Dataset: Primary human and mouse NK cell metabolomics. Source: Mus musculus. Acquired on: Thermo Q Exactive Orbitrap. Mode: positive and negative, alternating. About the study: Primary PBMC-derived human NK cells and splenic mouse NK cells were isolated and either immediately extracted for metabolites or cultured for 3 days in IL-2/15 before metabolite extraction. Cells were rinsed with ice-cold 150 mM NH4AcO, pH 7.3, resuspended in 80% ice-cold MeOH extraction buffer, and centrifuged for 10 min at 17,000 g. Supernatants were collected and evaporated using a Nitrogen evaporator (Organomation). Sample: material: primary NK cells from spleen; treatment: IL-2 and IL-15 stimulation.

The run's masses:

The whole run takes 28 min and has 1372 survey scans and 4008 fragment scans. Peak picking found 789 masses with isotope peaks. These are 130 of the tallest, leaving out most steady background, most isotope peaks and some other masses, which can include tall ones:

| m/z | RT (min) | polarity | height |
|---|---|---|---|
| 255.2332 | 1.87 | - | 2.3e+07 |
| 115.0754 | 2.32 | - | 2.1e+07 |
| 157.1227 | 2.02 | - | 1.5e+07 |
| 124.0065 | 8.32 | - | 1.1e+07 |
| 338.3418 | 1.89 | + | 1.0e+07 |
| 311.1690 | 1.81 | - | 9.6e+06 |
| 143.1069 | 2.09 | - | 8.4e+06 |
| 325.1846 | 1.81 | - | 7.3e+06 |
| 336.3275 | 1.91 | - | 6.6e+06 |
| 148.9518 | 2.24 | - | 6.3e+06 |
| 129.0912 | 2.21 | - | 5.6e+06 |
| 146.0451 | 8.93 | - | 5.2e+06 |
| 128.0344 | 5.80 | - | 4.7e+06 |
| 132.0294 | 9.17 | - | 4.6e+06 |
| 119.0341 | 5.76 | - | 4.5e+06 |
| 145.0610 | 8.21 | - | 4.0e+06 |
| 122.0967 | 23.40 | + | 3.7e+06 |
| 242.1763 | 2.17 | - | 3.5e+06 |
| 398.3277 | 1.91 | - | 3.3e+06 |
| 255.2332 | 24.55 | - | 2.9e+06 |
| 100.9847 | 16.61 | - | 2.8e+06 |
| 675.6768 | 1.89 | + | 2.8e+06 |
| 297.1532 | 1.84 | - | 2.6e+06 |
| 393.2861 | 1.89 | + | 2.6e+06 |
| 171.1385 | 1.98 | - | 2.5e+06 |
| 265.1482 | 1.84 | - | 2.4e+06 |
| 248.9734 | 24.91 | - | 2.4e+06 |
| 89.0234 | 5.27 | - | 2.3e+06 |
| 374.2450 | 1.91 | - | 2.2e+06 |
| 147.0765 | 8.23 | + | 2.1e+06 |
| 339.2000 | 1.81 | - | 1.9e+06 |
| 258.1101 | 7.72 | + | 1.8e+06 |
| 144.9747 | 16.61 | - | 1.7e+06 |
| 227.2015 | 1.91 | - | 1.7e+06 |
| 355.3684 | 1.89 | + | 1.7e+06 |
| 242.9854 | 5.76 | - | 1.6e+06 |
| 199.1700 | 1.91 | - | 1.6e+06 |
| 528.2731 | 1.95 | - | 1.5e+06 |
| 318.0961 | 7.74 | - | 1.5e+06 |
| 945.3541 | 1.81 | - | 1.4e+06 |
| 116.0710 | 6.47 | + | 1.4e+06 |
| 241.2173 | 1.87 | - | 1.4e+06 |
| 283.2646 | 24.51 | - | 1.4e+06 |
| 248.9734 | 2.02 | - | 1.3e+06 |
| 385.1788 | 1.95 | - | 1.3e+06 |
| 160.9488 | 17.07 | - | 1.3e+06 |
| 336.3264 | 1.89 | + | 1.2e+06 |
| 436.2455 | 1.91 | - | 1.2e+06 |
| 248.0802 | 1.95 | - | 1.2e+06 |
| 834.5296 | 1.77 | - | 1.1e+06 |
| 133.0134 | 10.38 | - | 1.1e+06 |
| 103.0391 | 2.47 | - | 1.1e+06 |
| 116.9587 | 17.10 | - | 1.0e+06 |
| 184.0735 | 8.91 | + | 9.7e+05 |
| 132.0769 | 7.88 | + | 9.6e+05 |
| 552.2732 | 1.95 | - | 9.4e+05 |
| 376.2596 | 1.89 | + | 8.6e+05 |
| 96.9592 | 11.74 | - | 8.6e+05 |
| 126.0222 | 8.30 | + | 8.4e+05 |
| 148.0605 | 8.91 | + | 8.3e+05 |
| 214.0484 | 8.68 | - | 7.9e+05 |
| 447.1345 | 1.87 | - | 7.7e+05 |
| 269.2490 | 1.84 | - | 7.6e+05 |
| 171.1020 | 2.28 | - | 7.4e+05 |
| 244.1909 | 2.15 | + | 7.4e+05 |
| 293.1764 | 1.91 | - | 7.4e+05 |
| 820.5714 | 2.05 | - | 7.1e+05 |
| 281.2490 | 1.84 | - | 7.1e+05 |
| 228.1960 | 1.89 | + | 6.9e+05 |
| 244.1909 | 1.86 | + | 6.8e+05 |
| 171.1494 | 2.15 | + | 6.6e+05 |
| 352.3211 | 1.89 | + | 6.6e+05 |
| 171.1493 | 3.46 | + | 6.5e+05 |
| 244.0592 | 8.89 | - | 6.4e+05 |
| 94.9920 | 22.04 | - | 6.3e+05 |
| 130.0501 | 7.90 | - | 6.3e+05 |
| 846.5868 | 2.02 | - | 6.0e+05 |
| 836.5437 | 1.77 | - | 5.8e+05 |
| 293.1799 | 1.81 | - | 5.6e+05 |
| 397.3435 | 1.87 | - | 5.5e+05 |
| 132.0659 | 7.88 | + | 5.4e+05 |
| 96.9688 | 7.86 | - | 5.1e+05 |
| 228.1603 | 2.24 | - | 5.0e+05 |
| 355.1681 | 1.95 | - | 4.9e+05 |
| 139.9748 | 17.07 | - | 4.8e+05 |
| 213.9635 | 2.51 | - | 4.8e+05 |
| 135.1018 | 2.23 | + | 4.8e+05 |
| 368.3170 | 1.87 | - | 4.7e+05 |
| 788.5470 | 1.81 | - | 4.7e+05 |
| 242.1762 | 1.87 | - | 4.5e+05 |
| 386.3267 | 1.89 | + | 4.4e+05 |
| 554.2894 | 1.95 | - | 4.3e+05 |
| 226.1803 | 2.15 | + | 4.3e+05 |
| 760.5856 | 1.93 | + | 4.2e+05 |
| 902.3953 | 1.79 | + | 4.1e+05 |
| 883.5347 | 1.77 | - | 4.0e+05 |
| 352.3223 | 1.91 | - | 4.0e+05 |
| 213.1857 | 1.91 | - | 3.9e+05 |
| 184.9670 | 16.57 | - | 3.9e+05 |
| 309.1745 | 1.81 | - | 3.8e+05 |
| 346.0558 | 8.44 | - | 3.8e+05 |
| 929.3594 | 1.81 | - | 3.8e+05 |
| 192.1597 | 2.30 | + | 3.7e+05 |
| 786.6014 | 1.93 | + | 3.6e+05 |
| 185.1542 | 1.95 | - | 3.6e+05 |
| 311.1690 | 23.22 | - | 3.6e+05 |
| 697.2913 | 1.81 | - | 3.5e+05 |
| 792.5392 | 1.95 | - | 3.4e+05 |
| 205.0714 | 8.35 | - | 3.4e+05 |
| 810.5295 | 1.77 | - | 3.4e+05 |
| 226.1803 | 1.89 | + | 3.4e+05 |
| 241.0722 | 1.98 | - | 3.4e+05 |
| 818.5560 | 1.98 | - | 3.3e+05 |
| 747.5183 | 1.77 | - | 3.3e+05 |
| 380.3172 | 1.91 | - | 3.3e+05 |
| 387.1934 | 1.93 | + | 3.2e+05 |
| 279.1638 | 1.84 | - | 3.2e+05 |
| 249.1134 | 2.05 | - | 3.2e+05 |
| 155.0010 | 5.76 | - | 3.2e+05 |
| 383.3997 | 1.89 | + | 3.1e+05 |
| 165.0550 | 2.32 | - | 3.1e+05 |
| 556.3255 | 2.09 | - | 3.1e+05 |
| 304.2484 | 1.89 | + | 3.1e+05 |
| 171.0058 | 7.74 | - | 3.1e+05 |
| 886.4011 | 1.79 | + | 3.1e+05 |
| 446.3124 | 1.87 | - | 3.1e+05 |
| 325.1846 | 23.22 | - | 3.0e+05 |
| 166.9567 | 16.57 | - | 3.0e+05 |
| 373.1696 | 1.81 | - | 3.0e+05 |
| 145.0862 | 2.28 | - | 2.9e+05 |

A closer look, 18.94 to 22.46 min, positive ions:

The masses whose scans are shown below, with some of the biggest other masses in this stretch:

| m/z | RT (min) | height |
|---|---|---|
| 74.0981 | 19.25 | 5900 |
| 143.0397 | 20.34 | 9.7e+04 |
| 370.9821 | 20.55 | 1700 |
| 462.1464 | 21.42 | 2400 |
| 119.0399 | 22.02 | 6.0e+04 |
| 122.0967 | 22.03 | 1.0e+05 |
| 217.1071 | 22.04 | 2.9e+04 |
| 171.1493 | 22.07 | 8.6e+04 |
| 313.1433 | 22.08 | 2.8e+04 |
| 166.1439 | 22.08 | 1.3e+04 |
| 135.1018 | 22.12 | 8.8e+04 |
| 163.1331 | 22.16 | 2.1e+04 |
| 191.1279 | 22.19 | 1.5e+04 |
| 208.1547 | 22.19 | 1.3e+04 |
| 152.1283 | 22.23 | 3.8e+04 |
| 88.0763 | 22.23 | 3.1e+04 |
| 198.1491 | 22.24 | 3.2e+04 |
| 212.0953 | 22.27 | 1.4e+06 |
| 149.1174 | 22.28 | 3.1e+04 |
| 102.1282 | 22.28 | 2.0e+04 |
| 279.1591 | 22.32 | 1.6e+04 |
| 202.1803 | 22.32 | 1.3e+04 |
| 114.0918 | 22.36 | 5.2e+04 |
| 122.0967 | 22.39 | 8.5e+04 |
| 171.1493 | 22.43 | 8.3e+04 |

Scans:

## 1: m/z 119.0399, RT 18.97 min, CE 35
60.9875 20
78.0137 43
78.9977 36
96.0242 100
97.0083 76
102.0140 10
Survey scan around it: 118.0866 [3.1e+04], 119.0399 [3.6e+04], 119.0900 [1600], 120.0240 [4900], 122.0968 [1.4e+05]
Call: Reads as aluminium adduct ion (AlC2H8N2O2+). (p = 0.83)

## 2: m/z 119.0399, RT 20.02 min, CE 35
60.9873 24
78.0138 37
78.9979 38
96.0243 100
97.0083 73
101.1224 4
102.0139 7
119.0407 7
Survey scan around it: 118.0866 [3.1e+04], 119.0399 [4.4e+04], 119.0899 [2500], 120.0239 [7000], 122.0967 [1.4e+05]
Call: Reads as aluminium adduct ion (AlC2H8N2O2+). (p = 0.83)

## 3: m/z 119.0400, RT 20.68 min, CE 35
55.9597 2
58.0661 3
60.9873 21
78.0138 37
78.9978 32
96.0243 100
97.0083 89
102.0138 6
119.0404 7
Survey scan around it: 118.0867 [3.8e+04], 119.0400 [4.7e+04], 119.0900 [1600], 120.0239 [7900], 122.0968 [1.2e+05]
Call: Reads as aluminium adduct ion (AlC2H8N2O2+). (p = 0.83)

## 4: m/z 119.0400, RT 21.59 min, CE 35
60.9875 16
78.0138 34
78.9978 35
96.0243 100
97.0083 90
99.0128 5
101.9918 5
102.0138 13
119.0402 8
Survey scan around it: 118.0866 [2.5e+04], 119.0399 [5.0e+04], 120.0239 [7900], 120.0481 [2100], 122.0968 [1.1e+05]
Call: Reads as aluminium adduct ion (AlC2H8N2O2+). (p = 0.83)

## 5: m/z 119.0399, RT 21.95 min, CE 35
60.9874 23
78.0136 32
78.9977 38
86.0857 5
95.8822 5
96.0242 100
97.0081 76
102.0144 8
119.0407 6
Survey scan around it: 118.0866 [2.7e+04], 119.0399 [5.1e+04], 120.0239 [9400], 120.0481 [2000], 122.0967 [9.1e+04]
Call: Reads as aluminium adduct ion (AlC2H8N2O2+). (p = 0.83)

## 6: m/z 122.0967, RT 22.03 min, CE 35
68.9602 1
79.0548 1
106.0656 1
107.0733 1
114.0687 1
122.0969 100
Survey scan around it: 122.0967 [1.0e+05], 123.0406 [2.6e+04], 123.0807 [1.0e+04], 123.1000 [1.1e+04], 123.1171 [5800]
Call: C8H12N+; most likely C8H11N as [M+H]+. No structure assigned. (p = 0.95).
Assigned peaks: 122.0969 C8H12N+ (precursor); 106.0656 C7H8N+; 79.0548 C6H7+

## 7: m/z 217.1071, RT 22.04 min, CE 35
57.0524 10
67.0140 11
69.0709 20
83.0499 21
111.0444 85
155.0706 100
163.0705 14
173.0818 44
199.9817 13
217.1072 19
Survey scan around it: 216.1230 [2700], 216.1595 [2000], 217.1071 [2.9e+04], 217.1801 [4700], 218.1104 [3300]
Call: Tentatively Lactone G (AA-DEG), O=C1CCCCC(=O)OCCOCCO1 or a related isomer (C10H16O5, [M+H]+). (p = 0.65).
Chance of each structure: 33% Lactone G (AA-DEG), O=C1CCCCC(=O)OCCOCCO1 as [M+H]+; 7% bis(2-hydroxyethyl) hexanedioate, O=C(CCCCC(=O)OCCO)OCCO as [M+H-H2O]+; 6% 6-[2-(2-hydroxyethoxy)ethoxy]-6-oxohexanoic acid, O=C(O)CCCCC(=O)OCCOCCO as [M+H-H2O]+; 54% something else
Assigned peaks: 217.1072 C10H17O5+ (precursor); 173.0818 C8H13O4+; 155.0706 C8H11O3+; 111.0444 C6H7O2+; 83.0499 C5H7O+; 69.0709 C5H9+

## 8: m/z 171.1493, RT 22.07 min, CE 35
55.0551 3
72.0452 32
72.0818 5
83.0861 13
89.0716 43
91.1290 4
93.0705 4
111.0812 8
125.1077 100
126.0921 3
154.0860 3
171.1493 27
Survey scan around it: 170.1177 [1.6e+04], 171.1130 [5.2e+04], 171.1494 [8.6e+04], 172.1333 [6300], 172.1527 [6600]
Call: C9H19N2O+; most likely C9H18N2O as [M+H]+. No structure assigned. (p = 0.80).
Assigned peaks: 171.1493 C9H19N2O+ (precursor); 125.1077 C7H13N2+; 111.0812 C7H11O+; 93.0705 C7H9+; 89.0716 C3H9N2O+; 83.0861 C6H11+; 72.0818 C4H10N+; 72.0452 C3H6NO+

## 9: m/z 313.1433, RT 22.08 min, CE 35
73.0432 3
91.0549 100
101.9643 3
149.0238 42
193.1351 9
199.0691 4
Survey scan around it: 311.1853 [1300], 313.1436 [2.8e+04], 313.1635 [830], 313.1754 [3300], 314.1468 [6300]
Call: [M+H]+ of C19H20O4; probably Benzyl butyl phthalate, CCCCOC(=O)c1ccccc1C(=O)OCc1ccccc1 or a near isomer. (p = 0.86). Likely class: Benzene and substituted derivatives.
Assigned peaks: 149.0238 C8H5O3+; 91.0549 C7H7+

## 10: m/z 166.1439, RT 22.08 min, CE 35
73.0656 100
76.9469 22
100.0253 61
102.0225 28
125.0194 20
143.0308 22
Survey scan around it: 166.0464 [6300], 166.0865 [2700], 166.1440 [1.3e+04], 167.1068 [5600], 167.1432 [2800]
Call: C7H20NO3+; most likely C7H16O3 as [M+NH4]+. No structure assigned. Much of the strong signal is not assigned to this ion. The spectrum may be mixed.

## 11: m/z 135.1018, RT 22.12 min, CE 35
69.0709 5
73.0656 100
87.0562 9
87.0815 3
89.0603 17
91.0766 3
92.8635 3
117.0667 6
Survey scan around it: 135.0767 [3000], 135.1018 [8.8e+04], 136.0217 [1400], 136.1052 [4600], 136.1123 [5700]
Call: [M+H]+ of C6H14O3, probably 2-(2-Ethoxyethoxy)ethanol, CCOCCOCCO. (p = 0.82). Likely class: Organooxygen compounds.
Chance of each structure for C6H14O3 [M+H]+: 82% 2-(2-Ethoxyethoxy)ethanol, CCOCCOCCO; 18% something else
Assigned peaks: 89.0603 C4H9O2+; 73.0656 C4H9O+ (*CCOCC); 69.0709 C5H9+

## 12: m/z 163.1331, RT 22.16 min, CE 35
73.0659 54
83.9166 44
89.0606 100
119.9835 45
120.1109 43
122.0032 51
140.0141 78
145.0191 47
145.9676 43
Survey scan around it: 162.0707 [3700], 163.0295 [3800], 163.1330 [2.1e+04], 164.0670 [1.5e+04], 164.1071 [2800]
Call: C8H19O3+; most likely C8H18O3 as [M+H]+. No structure assigned. Much of the strong signal is not assigned to this ion.

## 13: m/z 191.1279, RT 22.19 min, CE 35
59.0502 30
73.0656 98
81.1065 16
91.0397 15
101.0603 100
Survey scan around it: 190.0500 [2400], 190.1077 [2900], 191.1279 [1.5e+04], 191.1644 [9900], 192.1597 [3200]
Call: C9H19O4+; most likely C9H18O4 as [M+H]+. No structure assigned. (p = 0.79).
Assigned peaks: 101.0603 C5H9O2+; 91.0397 C3H7O3+; 73.0656 C4H9O+; 59.0502 C3H7O+

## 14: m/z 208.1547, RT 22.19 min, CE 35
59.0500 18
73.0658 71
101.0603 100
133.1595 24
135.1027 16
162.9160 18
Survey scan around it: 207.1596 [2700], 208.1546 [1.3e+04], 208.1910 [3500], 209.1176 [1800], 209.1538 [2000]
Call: Tentative composition C9H22NO4+. (p = 0.65).
Assigned peaks: 135.1027 C6H15O3+; 101.0603 C5H9O2+; 73.0658 C4H9O+; 59.0500 C3H7O+

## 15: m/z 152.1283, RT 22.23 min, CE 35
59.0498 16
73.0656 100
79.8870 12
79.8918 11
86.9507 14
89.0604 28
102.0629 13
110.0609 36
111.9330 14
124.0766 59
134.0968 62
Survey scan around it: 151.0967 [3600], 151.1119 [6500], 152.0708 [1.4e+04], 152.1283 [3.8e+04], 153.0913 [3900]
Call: Tentatively 2-(2-Ethoxyethoxy)ethanol, CCOCCOCCO or a related isomer (C6H14O3, [M+NH4]+).

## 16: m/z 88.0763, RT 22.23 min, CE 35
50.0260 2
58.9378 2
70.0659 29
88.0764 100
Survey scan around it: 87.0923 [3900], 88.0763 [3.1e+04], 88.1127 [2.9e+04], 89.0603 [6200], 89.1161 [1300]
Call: C4H10NO+; most likely C4H9NO as [M+H]+. No structure assigned. (p = 0.78) The spectrum may be mixed.
Chance of each structure for C4H9NO [M+H]+: 28% 2-(1-Aziridinyl)ethanol, OCCN1CC1; 7% (1-methylaziridin-2-yl)methanol, CN1CC1CO; 5% 1-(methylamino)prop-2-en-1-ol, C=CC(O)NC; 60% something else
Assigned peaks: 88.0764 C4H10NO+ (precursor); 70.0659 C4H8N+

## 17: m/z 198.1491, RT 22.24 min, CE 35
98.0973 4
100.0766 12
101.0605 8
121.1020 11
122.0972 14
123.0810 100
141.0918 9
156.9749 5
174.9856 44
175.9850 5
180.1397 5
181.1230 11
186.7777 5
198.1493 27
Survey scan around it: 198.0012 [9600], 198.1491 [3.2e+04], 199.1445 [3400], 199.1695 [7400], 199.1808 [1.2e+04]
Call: Ion formula C11H20NO2+; adduct and structure open. (p = 0.99).
Assigned peaks: 198.1493 C11H20NO2+ (precursor); 181.1230 C11H17O2+; 180.1397 C11H18NO+; 141.0918 C8H13O2+; 123.0810 C8H11O+; 122.0972 C8H12N+; 121.1020 C9H13+; 101.0605 C5H9O2+; 100.0766 C5H10NO+; 98.0973 C6H12N+

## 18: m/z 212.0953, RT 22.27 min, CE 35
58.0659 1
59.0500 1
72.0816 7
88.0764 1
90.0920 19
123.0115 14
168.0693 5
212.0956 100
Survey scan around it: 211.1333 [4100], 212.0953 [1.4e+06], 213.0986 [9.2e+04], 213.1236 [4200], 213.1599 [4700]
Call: Ion formula C7H18NO4S+; adduct and structure open. (p = 1.00). Likely class: Organic sulfonic acids and derivatives.
Assigned peaks: 212.0956 C7H18NO4S+ (precursor); 168.0693 C5H14NO3S+; 123.0115 C3H7O3S+; 90.0920 C4H12NO+; 72.0816 C4H10N+

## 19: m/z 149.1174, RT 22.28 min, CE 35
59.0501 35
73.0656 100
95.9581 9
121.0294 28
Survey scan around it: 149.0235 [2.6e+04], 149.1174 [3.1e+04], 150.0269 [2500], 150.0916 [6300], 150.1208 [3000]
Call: C7H17O3+; most likely C7H16O3 as [M+H]+. No structure assigned. (p = 0.98). Likely class: Organooxygen compounds.
Chance of each structure for C7H16O3 [M+H]+: 11% 1-(1-methoxypropan-2-yloxy)propan-2-ol, COCC(C)OCC(C)O; 3% 2-(2-methoxypropoxy)propan-1-ol, COC(C)COC(C)CO; 86% something else
Assigned peaks: 73.0656 C4H9O+; 59.0501 C3H7O+

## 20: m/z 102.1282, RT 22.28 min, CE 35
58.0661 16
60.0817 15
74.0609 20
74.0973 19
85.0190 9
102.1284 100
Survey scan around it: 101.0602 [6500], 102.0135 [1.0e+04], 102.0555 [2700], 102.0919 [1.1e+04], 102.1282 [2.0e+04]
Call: Ion formula C6H16N+; adduct and structure open. (p = 0.92) Likely class: Organonitrogen compounds. The spectrum may be mixed.
Assigned peaks: 102.1284 C6H16N+ (precursor); 74.0973 C4H12N+; 60.0817 C3H10N+; 58.0661 C3H8N+

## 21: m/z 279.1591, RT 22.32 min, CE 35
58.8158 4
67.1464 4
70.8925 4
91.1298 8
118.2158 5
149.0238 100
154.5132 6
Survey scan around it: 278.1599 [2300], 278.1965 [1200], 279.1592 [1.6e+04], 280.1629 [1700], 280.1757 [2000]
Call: Ion formula C16H23O4+; adduct and structure open. (p = 0.90). Likely class: Benzene and substituted derivatives. A better scan would help confirm this.
Chance of each structure for C16H22O4 [M+H]+: 24% Dibutyl phthalate, CCCCOC(=O)c1ccccc1C(=O)OCCCC; 6% Diisobutyl phthalate, CC(C)COC(=O)c1ccccc1C(=O)OCC(C)C; 4% Octyl hydrogen phthalate, CCCCCCCCOC(=O)c1ccccc1C(=O)O; 66% something else
Assigned peaks: 149.0238 C8H5O3+

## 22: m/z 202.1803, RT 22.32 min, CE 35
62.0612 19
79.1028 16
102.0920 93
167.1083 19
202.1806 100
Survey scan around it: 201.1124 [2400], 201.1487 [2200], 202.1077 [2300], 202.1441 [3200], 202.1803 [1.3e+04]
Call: [M+H]+ of C11H23NO2; probably 4-Hydroxy-1-(2-hydroxyethyl)-2,2,6,6-tetramethylpiperidine, CC1(C)CC(O)CC(C)(C)N1CCO or a near isomer. (p = 0.82).
Chance of each structure for C11H23NO2 [M+H]+: 28% 4-Hydroxy-1-(2-hydroxyethyl)-2,2,6,6-tetramethylpiperidine, CC1(C)CC(O)CC(C)(C)N1CCO; 72% something else
Assigned peaks: 202.1806 C11H24NO2+ (precursor); 102.0920 C5H12NO+; 62.0612 C2H8NO+

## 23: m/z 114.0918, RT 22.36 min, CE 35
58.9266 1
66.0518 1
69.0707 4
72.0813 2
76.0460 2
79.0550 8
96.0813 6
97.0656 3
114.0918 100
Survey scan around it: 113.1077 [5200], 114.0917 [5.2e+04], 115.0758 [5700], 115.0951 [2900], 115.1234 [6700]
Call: Ion formula C6H12NO+; adduct and structure open. (p = 1.00).
Assigned peaks: 114.0918 C6H12NO+ (precursor); 97.0656 C6H9O+; 96.0813 C6H10N+; 79.0550 C6H7+; 72.0813 C4H10N+; 69.0707 C5H9+

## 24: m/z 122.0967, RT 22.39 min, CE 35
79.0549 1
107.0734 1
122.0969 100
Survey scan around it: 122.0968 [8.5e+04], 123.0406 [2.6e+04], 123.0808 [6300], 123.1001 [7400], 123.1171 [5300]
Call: Tentative composition C8H12N+. May be an in-source fragment. (p = 0.72).
Assigned peaks: 122.0969 C8H12N+ (precursor); 79.0549 C6H7+

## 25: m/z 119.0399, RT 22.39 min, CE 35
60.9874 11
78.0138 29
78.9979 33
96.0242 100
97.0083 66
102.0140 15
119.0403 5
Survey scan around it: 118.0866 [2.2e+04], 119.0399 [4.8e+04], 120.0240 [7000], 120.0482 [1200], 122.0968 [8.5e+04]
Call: Reads as aluminium adduct ion (AlC2H8N2O2+). (p = 0.83)

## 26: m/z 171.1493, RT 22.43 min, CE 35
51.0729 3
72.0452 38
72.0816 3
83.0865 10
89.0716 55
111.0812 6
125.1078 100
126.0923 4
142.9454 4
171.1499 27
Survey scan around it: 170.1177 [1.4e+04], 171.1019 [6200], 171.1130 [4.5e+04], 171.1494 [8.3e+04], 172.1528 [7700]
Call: C9H19N2O+; most likely C9H18N2O as [M+H]+. No structure assigned. (p = 0.80).
Assigned peaks: 171.1499 C9H19N2O+ (precursor); 126.0923 C7H12NO+; 125.1078 C7H13N2+; 111.0812 C7H11O+; 89.0716 C3H9N2O+; 83.0865 C6H11+; 72.0452 C3H6NO+

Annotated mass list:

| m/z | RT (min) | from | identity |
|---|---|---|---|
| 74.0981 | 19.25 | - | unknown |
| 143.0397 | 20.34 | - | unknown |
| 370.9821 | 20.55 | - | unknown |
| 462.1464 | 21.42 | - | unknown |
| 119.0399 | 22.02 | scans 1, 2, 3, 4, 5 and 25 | probably an aluminium adduct ion |
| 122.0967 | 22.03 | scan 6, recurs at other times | probably C8H11N [M+H]+ (perhaps background, or a peak's tail) |
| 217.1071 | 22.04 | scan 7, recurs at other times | tentatively Lactone G (AA-DEG) or an isomer, C10H16O5 [M+H]+, usually a lab contaminant (perhaps background, or a peak's tail) |
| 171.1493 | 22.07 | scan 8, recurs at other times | probably C9H18N2O [M+H]+ (perhaps background, or a peak's tail) |
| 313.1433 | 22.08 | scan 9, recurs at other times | likely Benzyl butyl phthalate or an isomer, C19H20O4 [M+H]+, usually a lab contaminant (perhaps background, or a peak's tail) |
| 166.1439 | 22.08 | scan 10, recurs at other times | probably C7H16O3 [M+NH4]+ (the spectrum may be mixed) (perhaps background, or a peak's tail) |
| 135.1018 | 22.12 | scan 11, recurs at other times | likely 2-(2-Ethoxyethoxy)ethanol, C6H14O3 [M+H]+, usually a lab contaminant (perhaps background, or a peak's tail) |
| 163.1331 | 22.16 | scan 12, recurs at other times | probably C8H18O3 [M+H]+ (the spectrum may be mixed) (perhaps background, or a peak's tail) |
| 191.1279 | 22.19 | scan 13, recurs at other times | probably C9H18O4 [M+H]+ (perhaps background, or a peak's tail) |
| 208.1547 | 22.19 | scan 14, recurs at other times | tentatively C9H22NO4+ (perhaps background, or a peak's tail) |
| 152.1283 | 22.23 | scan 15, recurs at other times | tentatively 2-(2-Ethoxyethoxy)ethanol or an isomer, C6H14O3 [M+NH4]+, usually a lab contaminant (perhaps background, or a peak's tail) |
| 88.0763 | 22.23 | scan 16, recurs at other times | probably C4H9NO [M+H]+ (the spectrum may be mixed) (perhaps background, or a peak's tail) |
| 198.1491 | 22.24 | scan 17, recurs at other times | C11H20NO2+ (perhaps background, or a peak's tail) |
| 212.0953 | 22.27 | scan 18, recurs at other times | C7H18NO4S+ (perhaps background, or a peak's tail) |
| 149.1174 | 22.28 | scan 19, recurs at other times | probably C7H16O3 [M+H]+ (perhaps background, or a peak's tail) |
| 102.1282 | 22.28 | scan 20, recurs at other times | C6H16N+ (the spectrum may be mixed) (perhaps background, or a peak's tail) |
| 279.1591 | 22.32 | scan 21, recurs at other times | probably C16H23O4+ (perhaps background, or a peak's tail) |
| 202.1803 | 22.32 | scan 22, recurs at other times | likely 4-Hydroxy-1-(2-hydroxyethyl)-2,2,6,6-tetramethylpiperidine or an isomer, C11H23NO2 [M+H]+, usually a lab contaminant (perhaps background, or a peak's tail) |
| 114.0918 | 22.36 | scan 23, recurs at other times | C6H12NO+ (perhaps background, or a peak's tail) |
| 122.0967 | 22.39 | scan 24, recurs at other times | tentatively C8H12N+ (perhaps background, or a peak's tail) |
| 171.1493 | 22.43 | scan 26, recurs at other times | probably C9H18N2O [M+H]+ (perhaps background, or a peak's tail) |